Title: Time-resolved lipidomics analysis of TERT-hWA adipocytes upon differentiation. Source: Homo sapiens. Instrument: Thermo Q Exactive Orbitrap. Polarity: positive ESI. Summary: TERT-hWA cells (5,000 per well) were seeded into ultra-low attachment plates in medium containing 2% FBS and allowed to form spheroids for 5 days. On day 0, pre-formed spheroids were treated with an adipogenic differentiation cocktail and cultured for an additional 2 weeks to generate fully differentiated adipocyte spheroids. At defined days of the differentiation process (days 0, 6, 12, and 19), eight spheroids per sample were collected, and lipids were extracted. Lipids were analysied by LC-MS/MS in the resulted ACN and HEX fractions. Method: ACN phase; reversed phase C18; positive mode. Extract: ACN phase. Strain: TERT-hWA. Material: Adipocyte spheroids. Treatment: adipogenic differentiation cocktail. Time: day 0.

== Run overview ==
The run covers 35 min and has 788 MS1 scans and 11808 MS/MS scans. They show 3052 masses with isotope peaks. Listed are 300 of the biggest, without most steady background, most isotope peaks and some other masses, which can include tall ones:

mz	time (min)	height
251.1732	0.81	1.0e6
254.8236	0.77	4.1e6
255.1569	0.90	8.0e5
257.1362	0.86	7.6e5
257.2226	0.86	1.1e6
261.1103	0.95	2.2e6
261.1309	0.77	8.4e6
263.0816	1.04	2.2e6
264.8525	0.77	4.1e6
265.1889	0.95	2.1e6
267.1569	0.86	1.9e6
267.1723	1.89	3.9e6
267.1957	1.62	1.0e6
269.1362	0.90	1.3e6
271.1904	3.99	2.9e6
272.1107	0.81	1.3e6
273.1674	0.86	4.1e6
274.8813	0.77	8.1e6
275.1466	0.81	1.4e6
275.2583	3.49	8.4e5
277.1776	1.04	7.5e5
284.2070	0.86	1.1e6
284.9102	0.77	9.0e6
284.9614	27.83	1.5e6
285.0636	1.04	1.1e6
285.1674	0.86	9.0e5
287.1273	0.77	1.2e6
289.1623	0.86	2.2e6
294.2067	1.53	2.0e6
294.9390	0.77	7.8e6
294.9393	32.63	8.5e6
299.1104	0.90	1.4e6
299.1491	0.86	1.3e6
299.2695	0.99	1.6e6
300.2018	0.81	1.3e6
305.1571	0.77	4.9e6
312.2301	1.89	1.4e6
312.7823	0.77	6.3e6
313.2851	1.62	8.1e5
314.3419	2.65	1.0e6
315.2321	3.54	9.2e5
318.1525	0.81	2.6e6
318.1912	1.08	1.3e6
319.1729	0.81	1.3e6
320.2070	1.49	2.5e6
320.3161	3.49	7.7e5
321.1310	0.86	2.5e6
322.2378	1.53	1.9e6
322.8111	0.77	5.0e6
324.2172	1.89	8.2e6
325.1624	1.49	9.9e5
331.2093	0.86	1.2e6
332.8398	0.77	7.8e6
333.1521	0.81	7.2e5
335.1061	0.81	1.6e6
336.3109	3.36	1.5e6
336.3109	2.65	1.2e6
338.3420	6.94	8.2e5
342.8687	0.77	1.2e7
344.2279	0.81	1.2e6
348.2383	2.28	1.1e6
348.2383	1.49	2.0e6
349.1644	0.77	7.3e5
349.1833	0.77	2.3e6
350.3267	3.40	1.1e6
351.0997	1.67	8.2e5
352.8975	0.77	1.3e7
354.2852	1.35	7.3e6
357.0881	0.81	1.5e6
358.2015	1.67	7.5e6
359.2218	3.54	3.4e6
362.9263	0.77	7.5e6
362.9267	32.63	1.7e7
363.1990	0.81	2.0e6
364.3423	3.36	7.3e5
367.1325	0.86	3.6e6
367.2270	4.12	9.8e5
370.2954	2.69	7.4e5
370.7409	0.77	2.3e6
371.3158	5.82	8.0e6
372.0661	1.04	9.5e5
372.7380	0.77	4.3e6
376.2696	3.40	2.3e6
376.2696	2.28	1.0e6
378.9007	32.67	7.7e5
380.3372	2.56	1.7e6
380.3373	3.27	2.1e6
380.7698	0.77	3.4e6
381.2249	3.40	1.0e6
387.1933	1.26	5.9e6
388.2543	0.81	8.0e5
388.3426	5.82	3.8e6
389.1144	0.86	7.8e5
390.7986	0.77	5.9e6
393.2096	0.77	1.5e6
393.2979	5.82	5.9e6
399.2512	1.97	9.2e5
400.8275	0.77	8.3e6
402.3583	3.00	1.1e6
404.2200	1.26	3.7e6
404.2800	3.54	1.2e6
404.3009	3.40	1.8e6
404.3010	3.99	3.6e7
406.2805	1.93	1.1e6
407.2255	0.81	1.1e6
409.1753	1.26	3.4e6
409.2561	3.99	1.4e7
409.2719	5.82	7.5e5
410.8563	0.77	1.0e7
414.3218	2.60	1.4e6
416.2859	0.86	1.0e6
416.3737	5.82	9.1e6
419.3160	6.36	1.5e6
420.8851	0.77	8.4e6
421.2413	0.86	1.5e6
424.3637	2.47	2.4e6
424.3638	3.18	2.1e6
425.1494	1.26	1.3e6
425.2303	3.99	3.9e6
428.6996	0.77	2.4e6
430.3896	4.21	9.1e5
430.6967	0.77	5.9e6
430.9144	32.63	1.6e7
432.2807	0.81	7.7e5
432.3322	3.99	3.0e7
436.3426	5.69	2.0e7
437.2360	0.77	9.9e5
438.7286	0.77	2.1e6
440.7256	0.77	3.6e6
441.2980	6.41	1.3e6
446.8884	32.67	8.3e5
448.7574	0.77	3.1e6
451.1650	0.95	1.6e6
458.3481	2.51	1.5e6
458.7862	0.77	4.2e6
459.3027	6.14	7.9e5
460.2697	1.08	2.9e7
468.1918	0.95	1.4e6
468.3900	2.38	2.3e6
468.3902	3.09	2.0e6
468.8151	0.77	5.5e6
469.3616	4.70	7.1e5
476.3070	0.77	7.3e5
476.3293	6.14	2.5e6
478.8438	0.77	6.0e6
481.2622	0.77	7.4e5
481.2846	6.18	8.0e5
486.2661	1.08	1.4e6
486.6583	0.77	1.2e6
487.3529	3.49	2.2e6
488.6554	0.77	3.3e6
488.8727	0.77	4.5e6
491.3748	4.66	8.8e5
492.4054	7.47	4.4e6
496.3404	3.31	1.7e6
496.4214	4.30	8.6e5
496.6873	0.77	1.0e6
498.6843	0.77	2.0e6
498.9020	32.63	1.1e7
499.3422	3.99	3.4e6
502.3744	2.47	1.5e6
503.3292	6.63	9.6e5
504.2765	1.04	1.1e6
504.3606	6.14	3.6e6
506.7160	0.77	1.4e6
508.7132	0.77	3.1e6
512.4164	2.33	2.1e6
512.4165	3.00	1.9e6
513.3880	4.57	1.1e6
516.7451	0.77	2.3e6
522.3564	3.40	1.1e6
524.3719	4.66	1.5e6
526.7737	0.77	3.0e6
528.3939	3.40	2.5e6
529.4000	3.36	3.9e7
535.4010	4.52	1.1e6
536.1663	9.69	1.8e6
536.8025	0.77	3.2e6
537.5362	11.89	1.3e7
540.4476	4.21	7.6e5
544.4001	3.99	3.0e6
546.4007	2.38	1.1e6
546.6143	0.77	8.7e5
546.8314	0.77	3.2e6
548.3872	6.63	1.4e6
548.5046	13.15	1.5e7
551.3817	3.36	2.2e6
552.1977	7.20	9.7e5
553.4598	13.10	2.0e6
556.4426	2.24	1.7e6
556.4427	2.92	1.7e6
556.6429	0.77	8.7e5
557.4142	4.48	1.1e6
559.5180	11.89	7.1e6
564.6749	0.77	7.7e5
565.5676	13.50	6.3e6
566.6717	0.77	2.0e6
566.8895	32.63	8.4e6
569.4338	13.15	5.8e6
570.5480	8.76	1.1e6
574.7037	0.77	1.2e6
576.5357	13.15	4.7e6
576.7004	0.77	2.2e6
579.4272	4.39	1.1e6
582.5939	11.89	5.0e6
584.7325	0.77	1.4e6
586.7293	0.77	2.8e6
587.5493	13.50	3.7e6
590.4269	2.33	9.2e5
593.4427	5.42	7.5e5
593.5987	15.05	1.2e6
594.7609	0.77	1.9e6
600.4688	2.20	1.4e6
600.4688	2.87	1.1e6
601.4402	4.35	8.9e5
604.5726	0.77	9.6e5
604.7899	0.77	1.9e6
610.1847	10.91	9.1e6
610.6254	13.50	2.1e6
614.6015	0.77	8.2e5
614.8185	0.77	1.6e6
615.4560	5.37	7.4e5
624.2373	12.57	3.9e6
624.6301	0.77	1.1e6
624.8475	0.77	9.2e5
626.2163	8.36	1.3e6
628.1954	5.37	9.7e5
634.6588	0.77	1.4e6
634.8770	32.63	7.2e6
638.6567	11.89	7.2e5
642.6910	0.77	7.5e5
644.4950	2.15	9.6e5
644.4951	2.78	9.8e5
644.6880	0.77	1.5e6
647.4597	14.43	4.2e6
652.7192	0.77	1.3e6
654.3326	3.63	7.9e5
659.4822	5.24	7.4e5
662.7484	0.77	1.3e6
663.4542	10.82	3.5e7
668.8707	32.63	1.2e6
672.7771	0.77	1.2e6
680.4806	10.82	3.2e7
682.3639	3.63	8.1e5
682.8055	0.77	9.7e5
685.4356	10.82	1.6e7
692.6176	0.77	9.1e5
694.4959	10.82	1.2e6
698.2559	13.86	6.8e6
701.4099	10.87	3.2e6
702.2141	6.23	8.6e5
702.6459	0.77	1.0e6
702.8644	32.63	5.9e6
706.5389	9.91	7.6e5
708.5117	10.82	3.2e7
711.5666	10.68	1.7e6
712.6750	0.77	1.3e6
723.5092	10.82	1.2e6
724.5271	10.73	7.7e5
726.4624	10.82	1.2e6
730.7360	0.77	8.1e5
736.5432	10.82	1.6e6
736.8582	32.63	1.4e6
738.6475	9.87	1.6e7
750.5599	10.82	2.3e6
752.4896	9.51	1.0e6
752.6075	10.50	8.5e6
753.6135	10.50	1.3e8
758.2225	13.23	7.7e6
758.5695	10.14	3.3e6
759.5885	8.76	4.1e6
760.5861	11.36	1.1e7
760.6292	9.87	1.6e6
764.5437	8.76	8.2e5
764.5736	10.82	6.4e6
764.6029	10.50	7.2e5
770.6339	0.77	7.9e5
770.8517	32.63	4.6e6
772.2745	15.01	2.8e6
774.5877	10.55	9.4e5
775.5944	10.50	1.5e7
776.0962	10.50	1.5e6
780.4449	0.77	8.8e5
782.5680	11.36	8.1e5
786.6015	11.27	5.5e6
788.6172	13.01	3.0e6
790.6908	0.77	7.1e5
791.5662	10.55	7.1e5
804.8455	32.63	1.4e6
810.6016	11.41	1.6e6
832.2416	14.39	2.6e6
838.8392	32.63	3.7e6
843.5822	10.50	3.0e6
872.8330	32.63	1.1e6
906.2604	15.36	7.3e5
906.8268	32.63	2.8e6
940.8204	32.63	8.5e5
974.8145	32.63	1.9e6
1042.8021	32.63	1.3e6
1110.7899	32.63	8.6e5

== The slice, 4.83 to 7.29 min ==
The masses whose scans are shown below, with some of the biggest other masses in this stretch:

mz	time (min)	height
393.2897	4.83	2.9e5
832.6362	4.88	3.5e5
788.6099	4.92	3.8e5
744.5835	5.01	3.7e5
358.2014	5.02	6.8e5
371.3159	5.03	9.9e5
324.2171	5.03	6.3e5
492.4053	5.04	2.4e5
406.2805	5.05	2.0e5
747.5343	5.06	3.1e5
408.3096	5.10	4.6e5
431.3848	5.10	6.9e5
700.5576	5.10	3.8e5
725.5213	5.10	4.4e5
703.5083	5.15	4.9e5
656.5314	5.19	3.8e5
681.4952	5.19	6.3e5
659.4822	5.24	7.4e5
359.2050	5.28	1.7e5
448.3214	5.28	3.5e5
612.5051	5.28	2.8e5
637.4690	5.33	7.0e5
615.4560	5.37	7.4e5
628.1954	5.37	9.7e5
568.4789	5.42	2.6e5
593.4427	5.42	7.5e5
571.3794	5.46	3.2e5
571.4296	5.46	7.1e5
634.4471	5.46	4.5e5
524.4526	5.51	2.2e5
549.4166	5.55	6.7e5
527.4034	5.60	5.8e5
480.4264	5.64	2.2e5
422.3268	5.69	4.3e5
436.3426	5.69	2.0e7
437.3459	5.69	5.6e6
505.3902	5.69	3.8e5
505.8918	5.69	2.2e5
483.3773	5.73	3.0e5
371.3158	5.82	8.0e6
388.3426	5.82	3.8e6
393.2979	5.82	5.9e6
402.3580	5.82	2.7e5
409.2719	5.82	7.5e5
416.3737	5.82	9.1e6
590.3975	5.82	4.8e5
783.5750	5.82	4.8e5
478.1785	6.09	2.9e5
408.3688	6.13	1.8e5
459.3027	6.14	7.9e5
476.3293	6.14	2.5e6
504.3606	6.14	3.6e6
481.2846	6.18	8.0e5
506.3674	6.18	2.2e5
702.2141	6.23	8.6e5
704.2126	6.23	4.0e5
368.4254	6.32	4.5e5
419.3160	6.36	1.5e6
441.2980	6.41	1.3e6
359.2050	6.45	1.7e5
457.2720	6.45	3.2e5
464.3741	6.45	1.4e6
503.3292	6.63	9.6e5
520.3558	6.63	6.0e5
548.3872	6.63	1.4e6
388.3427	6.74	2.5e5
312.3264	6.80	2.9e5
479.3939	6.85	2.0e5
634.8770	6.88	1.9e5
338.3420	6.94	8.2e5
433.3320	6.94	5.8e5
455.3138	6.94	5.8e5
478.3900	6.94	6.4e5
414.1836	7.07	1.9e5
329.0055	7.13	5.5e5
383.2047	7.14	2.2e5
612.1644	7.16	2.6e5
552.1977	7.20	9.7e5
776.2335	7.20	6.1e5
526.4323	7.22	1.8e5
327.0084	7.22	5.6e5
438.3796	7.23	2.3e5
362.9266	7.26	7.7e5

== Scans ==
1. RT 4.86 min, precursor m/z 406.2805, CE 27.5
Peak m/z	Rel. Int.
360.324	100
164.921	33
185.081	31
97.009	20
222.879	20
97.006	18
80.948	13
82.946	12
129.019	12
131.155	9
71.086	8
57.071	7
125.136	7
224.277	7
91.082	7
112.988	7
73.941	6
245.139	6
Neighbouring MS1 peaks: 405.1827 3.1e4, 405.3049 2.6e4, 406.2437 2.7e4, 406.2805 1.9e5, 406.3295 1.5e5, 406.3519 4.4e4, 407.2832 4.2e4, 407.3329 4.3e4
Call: Tentative composition C20H40NO7+. The call may need more than this one scan. Some main peaks are unassigned, so the spectrum may be mixed. The spectrum may be mixed.

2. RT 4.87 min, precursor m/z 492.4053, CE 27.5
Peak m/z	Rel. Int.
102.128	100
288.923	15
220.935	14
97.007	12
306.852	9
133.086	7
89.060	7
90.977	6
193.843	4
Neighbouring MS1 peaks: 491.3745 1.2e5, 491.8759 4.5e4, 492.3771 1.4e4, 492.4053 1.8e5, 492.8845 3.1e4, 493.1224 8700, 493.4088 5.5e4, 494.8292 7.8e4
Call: Tentative composition C30H54NO4+.
Peak formulas, by exact mass:
- 102.128 C6H16N+

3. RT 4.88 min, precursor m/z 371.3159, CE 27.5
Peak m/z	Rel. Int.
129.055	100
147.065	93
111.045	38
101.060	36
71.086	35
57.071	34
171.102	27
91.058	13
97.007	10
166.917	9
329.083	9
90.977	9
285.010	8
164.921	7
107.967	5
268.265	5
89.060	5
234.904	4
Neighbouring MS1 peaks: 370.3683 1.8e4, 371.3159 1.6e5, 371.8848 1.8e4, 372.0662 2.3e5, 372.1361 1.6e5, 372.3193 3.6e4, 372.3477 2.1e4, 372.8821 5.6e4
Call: [M+H]+ of C22H42O4, probably Di(2-ethylhexyl) adipate, CCCCC(CC)COC(=O)CCCCC(=O)OCC(CC)CCCC. Class: Fatty Acyls.
Ranked candidates for C22H42O4 [M+H]+:
- Di(2-ethylhexyl) adipate, CCCCC(CC)COC(=O)CCCCC(=O)OCC(CC)CCCC (0.86)
- none of these (0.14)
Peak formulas, by exact mass:
- 57.071 C4H9+
- 71.086 C5H11+
- 101.060 C5H9O2+
- 111.045 C6H7O2+
- 129.055 C6H9O3+
- 147.065 C6H11O4+
- 171.102 C9H15O3+

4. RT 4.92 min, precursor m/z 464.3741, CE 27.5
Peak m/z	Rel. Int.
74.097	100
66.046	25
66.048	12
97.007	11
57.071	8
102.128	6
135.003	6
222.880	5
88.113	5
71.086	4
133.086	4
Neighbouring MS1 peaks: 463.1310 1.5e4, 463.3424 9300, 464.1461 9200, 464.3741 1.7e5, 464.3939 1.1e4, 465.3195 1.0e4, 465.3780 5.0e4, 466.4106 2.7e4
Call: Tentative composition C28H50NO4+.
Peak formulas, by exact mass:
- 57.071 C4H9+
- 71.086 C5H11+

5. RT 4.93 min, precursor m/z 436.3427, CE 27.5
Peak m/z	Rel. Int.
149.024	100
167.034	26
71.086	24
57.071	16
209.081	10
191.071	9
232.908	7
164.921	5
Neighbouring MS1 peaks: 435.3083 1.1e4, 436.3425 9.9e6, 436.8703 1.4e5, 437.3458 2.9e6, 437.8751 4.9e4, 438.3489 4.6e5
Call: C26H46NO4+; most likely C26H42O4 as [M+NH4]+. No structure assigned. Class: Benzene and substituted derivatives.
Ranked candidates for C26H42O4 [M+NH4]+:
- Dinonyl phthalate, CCCCCCCCCOC(=O)c1ccccc1C(=O)OCCCCCCCCC (0.11)
- Octyl decyl phthalate, CCCCCCCCCCOC(=O)c1ccccc1C(=O)OCCCCCCCC (0.05)
- 1-O-heptyl 2-O-undecyl benzene-1,2-dicarboxylate, CCCCCCCCCCCOC(=O)c1ccccc1C(=O)OCCCCCCC (0.04)
- bis(2-ethylheptyl) benzene-1,2-dicarboxylate, CCCCCC(CC)COC(=O)c1ccccc1C(=O)OCC(CC)CCCCC (0.03)
- none of these (0.77)
Peak formulas, by exact mass:
- 57.071 C4H9+
- 71.086 C5H11+
- 149.024 C8H5O3+
- 167.034 C8H7O4+
- 191.071 C11H11O3+
- 209.081 C11H13O4+

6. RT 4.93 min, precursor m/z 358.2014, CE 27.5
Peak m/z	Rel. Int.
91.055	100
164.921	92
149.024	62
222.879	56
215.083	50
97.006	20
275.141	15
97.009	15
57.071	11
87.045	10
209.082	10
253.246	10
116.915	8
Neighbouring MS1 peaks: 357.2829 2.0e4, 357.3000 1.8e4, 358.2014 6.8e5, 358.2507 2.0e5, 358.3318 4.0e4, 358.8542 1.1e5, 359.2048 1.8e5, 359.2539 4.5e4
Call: Tentative composition C21H28NO4+. The call may need more than this one scan. Some main peaks are unassigned, so the spectrum may be mixed.

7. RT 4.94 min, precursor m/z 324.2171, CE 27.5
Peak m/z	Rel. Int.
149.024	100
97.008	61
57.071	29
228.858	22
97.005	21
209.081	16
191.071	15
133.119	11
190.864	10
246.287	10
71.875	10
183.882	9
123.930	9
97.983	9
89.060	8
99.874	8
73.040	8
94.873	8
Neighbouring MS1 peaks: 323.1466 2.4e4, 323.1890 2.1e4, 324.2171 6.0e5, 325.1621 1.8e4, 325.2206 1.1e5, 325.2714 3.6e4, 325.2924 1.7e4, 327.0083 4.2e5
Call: The ion is C18H30NO4+. A better scan would help confirm this. Some main peaks are unassigned, so the spectrum may be mixed.

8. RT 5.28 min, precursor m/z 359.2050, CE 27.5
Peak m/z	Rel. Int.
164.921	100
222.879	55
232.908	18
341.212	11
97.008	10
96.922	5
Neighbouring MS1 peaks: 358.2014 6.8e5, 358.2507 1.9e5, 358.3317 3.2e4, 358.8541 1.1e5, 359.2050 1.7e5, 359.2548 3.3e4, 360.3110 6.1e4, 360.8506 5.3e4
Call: Tentative composition C21H28NO4+. The selected precursor is its M+1 isotope peak.

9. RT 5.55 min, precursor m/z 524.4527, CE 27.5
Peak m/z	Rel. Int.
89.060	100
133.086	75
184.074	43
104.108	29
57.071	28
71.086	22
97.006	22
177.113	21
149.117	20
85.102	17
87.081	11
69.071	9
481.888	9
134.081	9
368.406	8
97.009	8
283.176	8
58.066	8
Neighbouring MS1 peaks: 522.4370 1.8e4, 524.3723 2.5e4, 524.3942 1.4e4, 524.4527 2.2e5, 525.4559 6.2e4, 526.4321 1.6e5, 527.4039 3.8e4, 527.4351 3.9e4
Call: Small ions: 149.117 C7H17O3+, 134.081 C5H12NO3+, 133.086 C6H13O3+, 104.108 C5H14NO+, 89.060 C4H9O2+, 87.081 C5H11O+.

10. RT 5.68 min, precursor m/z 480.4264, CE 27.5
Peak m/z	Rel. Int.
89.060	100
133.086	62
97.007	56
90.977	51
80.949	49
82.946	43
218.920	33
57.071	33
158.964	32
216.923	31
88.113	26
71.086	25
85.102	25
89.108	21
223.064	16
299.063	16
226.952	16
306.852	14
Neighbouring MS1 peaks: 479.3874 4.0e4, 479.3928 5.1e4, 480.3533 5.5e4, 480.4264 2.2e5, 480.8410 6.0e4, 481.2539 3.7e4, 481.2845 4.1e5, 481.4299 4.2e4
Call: The ion is C26H58NO6+. Some main peaks are unassigned, so the spectrum may be mixed.

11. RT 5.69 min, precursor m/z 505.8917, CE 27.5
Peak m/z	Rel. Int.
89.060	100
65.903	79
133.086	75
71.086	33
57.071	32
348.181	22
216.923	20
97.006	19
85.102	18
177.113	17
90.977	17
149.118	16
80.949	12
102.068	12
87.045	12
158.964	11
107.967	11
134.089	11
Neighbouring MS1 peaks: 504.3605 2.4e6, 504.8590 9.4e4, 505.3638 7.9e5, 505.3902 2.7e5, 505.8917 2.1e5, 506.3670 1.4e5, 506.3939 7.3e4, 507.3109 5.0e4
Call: Small ions: 149.118 C7H17O3+, 133.086 C6H13O3+, 89.060 C4H9O2+, 87.045 C4H7O2+, 85.102 C6H13+. The spectrum may be mixed.

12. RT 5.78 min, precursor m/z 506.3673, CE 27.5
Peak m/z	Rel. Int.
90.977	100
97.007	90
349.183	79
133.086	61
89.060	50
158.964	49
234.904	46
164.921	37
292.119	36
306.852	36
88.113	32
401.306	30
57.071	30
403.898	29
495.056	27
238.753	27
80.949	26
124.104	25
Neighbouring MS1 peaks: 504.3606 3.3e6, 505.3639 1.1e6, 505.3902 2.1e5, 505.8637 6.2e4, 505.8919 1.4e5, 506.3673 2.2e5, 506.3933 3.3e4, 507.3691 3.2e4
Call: Small ions: 133.086 C6H13O3+, 89.060 C4H9O2+, 88.113 C5H14N+. The spectrum may be mixed.

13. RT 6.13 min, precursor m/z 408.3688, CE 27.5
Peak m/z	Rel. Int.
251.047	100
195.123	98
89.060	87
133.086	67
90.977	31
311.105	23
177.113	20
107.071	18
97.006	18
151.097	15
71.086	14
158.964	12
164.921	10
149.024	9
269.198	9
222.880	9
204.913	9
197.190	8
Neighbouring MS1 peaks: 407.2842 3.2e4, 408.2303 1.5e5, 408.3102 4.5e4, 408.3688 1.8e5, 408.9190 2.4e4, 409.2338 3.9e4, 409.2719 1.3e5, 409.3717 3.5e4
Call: Tentative composition C22H50NO5+. The spectrum may be mixed.
Ranked candidates for C22H46O5 [M+NH4]+:
- 2-[2-[2-(2-tetradecoxyethoxy)ethoxy]ethoxy]ethanol, CCCCCCCCCCCCCCOCCOCCOCCOCCO (0.39)
- CCCCCCCCCCCCC(C)OCCOCCOCCOCCO (in silico) (0.03)
- none of these (0.58)
Peak formulas, by exact mass:
- 71.086 C5H11+
- 107.071 C4H11O3+
- 151.097 C6H15O4+
- 195.123 C8H19O5+
- 197.190 C13H25O+

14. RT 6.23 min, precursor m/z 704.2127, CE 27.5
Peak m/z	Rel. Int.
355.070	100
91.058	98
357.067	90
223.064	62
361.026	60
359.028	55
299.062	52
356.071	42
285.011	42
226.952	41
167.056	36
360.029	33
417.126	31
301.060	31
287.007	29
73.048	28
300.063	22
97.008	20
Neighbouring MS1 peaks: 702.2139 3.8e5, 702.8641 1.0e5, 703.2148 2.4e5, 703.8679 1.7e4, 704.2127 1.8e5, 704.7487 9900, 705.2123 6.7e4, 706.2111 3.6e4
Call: Not annotated.

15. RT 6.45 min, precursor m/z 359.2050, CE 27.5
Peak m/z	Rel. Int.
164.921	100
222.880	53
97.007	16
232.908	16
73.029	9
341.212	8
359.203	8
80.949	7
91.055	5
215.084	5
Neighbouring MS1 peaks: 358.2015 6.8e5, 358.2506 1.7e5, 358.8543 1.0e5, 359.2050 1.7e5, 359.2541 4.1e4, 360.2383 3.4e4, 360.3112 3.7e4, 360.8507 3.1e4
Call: Tentative composition C21H28NO4+. The selected precursor is its M+1 isotope peak. The spectrum may be mixed.

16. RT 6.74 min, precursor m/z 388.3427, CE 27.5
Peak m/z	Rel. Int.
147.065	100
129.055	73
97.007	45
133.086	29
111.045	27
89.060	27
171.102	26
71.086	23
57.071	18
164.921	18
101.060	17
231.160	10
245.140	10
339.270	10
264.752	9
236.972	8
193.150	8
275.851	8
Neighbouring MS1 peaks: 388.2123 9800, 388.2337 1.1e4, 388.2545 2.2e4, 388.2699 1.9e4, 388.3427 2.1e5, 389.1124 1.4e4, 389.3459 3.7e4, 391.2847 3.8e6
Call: Tentatively Di(2-ethylhexyl) adipate, CCCCC(CC)COC(=O)CCCCC(=O)OCC(CC)CCCC or a related isomer (C22H42O4, [M+NH4]+). Class: Fatty Acyls.
Ranked candidates for C22H42O4 [M+NH4]+:
- Di(2-ethylhexyl) adipate, CCCCC(CC)COC(=O)CCCCC(=O)OCC(CC)CCCC (0.47)
- dioctan-2-yl hexanedioate, CCCCCCC(C)OC(=O)CCCCC(=O)OC(C)CCCCCC (0.05)
- Dioctyl adipate, CCCCCCCCOC(=O)CCCCC(=O)OCCCCCCCC (0.03)
- none of these (0.45)
Peak formulas, by exact mass:
- 57.071 C4H9+
- 71.086 C5H11+
- 101.060 C5H9O2+
- 111.045 C6H7O2+
- 129.055 C6H9O3+
- 147.065 C6H11O4+
- 171.102 C9H15O3+
- 231.160 C12H23O4+ (C10H23N lost)

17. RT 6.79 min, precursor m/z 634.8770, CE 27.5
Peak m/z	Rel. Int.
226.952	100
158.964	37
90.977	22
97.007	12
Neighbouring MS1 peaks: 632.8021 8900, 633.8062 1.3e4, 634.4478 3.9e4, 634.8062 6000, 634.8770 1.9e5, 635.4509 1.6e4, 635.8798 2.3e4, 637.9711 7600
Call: Reads as salt cluster ion.

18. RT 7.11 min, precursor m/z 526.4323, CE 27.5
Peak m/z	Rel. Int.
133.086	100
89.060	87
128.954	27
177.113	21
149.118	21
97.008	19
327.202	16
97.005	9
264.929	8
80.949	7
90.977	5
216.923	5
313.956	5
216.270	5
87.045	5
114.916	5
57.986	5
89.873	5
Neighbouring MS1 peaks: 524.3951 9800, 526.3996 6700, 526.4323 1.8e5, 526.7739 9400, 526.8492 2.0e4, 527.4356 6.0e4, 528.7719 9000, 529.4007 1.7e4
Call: Tentative composition C27H60NO8+. The call may need more than this one scan.
Ranked candidates for C27H56O8 [M+NH4]+:
- CCCCCCCCCCCCCOCCOCCOCCOCCOCCOCCOCCO (0.28)
- CC(C)CCCCCCCCCCOCCOCCOCCOCCOCCOCCOCCO (0.03)
- none of these (0.69)
Peak formulas, by exact mass:
- 87.045 C4H7O2+
- 149.118 C7H17O3+
- 327.202 C14H31O8+ (C13H29N lost)

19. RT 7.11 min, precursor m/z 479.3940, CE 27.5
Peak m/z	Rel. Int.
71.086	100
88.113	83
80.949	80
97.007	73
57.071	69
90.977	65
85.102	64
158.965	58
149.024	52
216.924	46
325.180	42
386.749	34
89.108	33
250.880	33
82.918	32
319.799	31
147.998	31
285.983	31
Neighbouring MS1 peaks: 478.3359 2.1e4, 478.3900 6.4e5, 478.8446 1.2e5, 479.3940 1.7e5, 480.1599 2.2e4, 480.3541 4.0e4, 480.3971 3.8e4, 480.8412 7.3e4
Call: Tentative composition C29H52NO4+. The selected precursor is its M+1 isotope peak.

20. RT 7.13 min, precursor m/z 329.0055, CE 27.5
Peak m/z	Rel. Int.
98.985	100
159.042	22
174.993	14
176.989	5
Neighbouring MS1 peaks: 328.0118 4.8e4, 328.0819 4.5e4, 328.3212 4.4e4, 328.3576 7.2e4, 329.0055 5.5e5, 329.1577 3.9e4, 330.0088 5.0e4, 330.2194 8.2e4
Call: Tentative composition C9H19Cl3O4P+. The selected precursor is its M+2 isotope peak.

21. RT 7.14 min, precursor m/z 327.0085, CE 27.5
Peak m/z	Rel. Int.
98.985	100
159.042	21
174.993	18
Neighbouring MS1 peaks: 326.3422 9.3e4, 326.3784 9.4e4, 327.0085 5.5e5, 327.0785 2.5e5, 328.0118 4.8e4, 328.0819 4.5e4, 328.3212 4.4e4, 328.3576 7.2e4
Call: Tentative composition C9H19Cl3O4P+.

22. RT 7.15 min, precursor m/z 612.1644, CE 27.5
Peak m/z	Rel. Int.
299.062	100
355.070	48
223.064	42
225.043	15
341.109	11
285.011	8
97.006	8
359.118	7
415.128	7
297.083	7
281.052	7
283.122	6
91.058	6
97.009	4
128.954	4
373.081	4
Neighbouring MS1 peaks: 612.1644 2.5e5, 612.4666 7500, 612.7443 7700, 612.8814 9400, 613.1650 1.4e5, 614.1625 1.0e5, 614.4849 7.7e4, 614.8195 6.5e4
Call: Reads as siloxane background ion.

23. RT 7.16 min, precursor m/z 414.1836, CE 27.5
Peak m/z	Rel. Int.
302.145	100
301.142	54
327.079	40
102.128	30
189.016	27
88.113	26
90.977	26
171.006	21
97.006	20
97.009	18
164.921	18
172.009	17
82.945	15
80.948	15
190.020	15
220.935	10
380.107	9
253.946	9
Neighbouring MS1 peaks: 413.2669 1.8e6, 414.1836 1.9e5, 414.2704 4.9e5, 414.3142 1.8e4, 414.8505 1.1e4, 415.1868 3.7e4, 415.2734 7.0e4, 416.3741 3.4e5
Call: Small ions: 102.128 C6H16N+, 88.113 C5H14N+. The spectrum may be mixed.

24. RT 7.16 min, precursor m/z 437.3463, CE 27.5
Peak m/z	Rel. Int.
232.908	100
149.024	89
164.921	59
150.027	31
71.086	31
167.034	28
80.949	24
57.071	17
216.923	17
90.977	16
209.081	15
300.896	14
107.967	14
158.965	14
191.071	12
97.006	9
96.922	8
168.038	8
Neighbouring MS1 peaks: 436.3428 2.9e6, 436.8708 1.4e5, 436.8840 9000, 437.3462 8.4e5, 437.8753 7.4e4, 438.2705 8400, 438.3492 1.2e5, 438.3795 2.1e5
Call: The ion is C26H46NO4+. The selected precursor is its M+1 isotope peak.

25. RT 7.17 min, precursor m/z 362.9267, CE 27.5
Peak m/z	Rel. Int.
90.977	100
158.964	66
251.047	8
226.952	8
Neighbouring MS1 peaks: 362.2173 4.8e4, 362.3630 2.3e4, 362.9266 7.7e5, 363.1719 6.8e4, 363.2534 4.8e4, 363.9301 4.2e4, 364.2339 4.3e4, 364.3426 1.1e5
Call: Reads as salt cluster ion.

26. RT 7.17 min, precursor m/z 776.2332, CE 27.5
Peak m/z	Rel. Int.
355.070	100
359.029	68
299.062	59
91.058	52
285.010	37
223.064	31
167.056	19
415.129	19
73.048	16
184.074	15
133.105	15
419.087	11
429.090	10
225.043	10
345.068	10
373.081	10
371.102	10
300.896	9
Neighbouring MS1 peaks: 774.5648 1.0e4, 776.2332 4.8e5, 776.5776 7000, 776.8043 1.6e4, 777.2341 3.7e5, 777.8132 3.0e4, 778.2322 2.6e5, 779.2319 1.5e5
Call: Reads as siloxane background ion.

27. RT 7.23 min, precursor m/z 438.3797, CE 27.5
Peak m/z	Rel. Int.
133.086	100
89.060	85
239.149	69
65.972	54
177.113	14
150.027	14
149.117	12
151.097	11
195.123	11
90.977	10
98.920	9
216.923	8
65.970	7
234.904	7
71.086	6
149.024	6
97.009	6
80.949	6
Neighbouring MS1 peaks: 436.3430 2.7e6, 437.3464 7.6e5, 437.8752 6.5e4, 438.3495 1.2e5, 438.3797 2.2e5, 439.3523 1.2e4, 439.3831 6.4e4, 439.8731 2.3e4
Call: C23H52NO6+; most likely C23H48O6 as [M+NH4]+. No structure assigned. Class: Organooxygen compounds.
Ranked candidates for C23H48O6 [M+NH4]+:
- 2-[2-[2-[2-(2-tridecoxyethoxy)ethoxy]ethoxy]ethoxy]ethanol, CCCCCCCCCCCCCOCCOCCOCCOCCOCCO (0.20)
- CCCCCCCCCCCC(C)OCCOCCOCCOCCOCCO (in silico) (0.08)
- none of these (0.72)
Peak formulas, by exact mass:
- 71.086 C5H11+
- 149.117 C7H17O3+
- 151.097 C6H15O4+
- 195.123 C8H19O5+
- 239.149 C10H23O6+ (C13H29N lost)

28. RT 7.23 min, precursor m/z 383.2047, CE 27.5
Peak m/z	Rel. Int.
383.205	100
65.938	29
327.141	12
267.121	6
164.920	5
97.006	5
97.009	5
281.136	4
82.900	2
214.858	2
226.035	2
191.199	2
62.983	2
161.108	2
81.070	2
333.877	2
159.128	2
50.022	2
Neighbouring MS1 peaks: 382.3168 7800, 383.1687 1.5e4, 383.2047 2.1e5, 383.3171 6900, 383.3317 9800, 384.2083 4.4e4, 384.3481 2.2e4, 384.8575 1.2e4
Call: The ion is C18H32NaO7+.

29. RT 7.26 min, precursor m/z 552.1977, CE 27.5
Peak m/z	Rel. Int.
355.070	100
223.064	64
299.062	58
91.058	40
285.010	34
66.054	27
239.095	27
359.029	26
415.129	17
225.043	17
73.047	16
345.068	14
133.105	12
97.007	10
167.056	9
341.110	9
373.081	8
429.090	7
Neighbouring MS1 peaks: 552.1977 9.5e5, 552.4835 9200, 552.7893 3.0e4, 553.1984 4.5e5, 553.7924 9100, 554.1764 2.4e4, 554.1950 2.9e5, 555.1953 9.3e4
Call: Reads as siloxane background ion.

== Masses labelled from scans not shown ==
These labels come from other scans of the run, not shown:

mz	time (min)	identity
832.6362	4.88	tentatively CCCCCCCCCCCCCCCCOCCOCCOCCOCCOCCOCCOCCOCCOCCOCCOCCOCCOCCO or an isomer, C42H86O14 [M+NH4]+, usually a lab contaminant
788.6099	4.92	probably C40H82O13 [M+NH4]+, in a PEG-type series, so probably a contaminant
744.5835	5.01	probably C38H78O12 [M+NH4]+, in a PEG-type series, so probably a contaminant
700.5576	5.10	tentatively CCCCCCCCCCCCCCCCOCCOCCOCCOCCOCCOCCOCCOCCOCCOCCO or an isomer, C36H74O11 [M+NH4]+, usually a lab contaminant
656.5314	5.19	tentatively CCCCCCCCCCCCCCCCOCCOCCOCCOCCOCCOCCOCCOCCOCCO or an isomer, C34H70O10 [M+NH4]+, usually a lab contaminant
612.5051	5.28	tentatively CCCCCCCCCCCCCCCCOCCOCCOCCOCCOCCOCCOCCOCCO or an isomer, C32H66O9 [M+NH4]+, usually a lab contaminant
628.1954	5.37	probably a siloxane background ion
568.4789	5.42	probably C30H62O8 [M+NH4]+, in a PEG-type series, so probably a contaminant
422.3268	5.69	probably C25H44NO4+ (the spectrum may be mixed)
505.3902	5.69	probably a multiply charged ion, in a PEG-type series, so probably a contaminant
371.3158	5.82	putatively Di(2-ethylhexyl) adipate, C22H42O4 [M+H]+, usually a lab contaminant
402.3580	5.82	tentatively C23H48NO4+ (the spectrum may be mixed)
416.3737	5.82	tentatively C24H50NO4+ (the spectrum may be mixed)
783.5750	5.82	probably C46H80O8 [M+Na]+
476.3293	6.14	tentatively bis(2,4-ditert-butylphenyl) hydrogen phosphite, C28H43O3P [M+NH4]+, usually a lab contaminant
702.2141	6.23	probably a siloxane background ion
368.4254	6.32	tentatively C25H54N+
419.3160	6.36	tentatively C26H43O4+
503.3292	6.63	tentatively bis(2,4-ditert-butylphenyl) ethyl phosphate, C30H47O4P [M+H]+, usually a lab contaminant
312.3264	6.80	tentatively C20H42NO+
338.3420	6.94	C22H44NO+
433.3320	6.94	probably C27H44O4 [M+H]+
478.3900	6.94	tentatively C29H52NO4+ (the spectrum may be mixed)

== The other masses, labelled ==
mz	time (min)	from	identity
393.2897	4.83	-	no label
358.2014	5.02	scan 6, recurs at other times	tentatively C21H28NO4+ (the spectrum may be mixed) (perhaps background, or a peak's tail)
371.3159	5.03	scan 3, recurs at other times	likely Di(2-ethylhexyl) adipate, C22H42O4 [M+H]+, usually a lab contaminant (perhaps background, or a peak's tail)
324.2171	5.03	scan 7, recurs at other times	probably C18H30NO4+ (the spectrum may be mixed) (perhaps background, or a peak's tail)
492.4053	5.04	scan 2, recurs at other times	tentatively C30H54NO4+ (perhaps background, or a peak's tail)
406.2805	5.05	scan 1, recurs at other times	tentatively C20H40NO7+ (the spectrum may be mixed) (perhaps background, or a peak's tail)
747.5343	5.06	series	probably an ethoxylated polymer, one of a series 44.026 Da apart in neutral mass
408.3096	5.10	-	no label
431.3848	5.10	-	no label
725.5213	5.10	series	probably an ethoxylated polymer, one of a series 44.026 Da apart in neutral mass
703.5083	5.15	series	probably an ethoxylated polymer, one of a series 44.026 Da apart in neutral mass
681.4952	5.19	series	probably an ethoxylated polymer, one of a series 44.026 Da apart in neutral mass
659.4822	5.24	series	probably an ethoxylated polymer, one of a series 44.026 Da apart in neutral mass
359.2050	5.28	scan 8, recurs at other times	perhaps an isotope peak of C21H28NO4+ (perhaps background, or a peak's tail)
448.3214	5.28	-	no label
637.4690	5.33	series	probably an ethoxylated polymer, one of a series 44.026 Da apart in neutral mass
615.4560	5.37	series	probably an ethoxylated polymer, one of a series 44.026 Da apart in neutral mass
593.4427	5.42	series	probably an ethoxylated polymer, one of a series 44.026 Da apart in neutral mass
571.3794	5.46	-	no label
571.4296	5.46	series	probably an ethoxylated polymer, one of a series 44.026 Da apart in neutral mass
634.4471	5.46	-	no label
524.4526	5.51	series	probably an ethoxylated polymer, one of a series 44.026 Da apart in neutral mass
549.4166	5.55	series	probably an ethoxylated polymer, one of a series 44.026 Da apart in neutral mass
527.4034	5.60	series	probably an ethoxylated polymer, one of a series 44.026 Da apart in neutral mass
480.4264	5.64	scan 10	probably C26H58NO6+ (the spectrum may be mixed), in a PEG-type series, so probably a contaminant
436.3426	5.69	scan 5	probably C26H42O4 [M+NH4]+
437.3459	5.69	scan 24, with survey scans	probably an isotope peak of 436.3426
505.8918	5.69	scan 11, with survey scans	probably an isotope peak of 505.3902
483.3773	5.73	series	probably an ethoxylated polymer, one of a series 44.026 Da apart in neutral mass
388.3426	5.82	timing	probably [M+NH4]+ of the molecule that gives 371.3158 (putatively Di(2-ethylhexyl) adipate), usually a lab contaminant
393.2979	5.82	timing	probably [M+Na]+ of the molecule that gives 371.3158 (putatively Di(2-ethylhexyl) adipate), usually a lab contaminant
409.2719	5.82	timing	probably [M+K]+ of the molecule that gives 371.3158 (putatively Di(2-ethylhexyl) adipate), usually a lab contaminant
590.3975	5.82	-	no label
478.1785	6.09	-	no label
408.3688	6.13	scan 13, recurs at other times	tentatively C22H50NO5+ (the spectrum may be mixed) (perhaps background, or a peak's tail)
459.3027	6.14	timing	probably [M+H]+ of the molecule that gives 476.3293 (C28H43O3P), usually a lab contaminant
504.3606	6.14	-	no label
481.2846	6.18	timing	probably [M+Na]+ of the molecule that gives 476.3293 (C28H43O3P), usually a lab contaminant
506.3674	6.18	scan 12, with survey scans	probably an isotope peak of 504.3606
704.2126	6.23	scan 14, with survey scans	probably an isotope peak of 702.2141
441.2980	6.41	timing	probably [M+Na]+ of the molecule that gives 419.3160 (tentatively C26H42O4)
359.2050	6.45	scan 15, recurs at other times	perhaps an isotope peak of C21H28NO4+ (perhaps background, or a peak's tail)
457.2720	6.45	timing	probably [M+K]+ of the molecule that gives 419.3160 (tentatively C26H42O4)
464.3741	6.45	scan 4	tentatively C28H50NO4+
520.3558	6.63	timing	probably [M+NH4]+ of the molecule that gives 503.3292 (tentatively bis(2,4-ditert-butylphenyl) ethyl phosphate), usually a lab contaminant
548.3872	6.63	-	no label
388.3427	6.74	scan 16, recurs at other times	tentatively Di(2-ethylhexyl) adipate or an isomer, C22H42O4 [M+NH4]+, usually a lab contaminant (perhaps background, or a peak's tail)
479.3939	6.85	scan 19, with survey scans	probably an isotope peak of 478.3900
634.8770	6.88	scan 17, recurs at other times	probably a salt cluster ion (perhaps background, or a peak's tail)
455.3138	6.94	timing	probably [M+Na]+ of the molecule that gives 433.3320 (C27H44O4)
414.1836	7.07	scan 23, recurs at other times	no label (perhaps background, or a peak's tail)
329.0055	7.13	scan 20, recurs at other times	perhaps an isotope peak of C9H19Cl3O4P+ (perhaps background, or a peak's tail)
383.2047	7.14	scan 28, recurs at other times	probably C18H32NaO7+ (perhaps background, or a peak's tail)
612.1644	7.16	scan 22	probably a siloxane background ion
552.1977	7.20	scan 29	probably a siloxane background ion
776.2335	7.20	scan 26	probably a siloxane background ion
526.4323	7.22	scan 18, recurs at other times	tentatively C27H60NO8+ (perhaps background, or a peak's tail)
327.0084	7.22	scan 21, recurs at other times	tentatively C9H19Cl3O4P+ (perhaps background, or a peak's tail)
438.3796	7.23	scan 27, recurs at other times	probably C23H48O6 [M+NH4]+ (perhaps background, or a peak's tail)
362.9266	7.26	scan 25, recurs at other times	probably a salt cluster ion (perhaps background, or a peak's tail)

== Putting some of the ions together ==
- At 5.82 min, 4 masses probably come from one molecule, putatively Di(2-ethylhexyl) adipate (C22H42O4), usually a lab contaminant: 371.3158 [M+H]+, 393.2979 [M+Na]+, 388.3426 [M+NH4]+ and 409.2719 [M+K]+.
- At 6.14 min, 3 masses probably come from one molecule, tentatively bis(2,4-ditert-butylphenyl) hydrogen phosphite (C28H43O3P), usually a lab contaminant: 476.3293 [M+NH4]+, 459.3027 [M+H]+ and 481.2846 [M+Na]+.
- At 6.36 min, 3 masses probably come from one molecule, C26H42O4: 419.3160 [M+H]+, 441.2980 [M+Na]+ and 457.2720 [M+K]+.
- At 6.63 min, 2 masses probably come from one molecule, tentatively bis(2,4-ditert-butylphenyl) ethyl phosphate (C30H47O4P), usually a lab contaminant: 503.3292 [M+H]+ and 520.3558 [M+NH4]+.
- At 6.94 min, 2 masses probably come from one molecule, C27H44O4: 433.3320 [M+H]+ and 455.3138 [M+Na]+.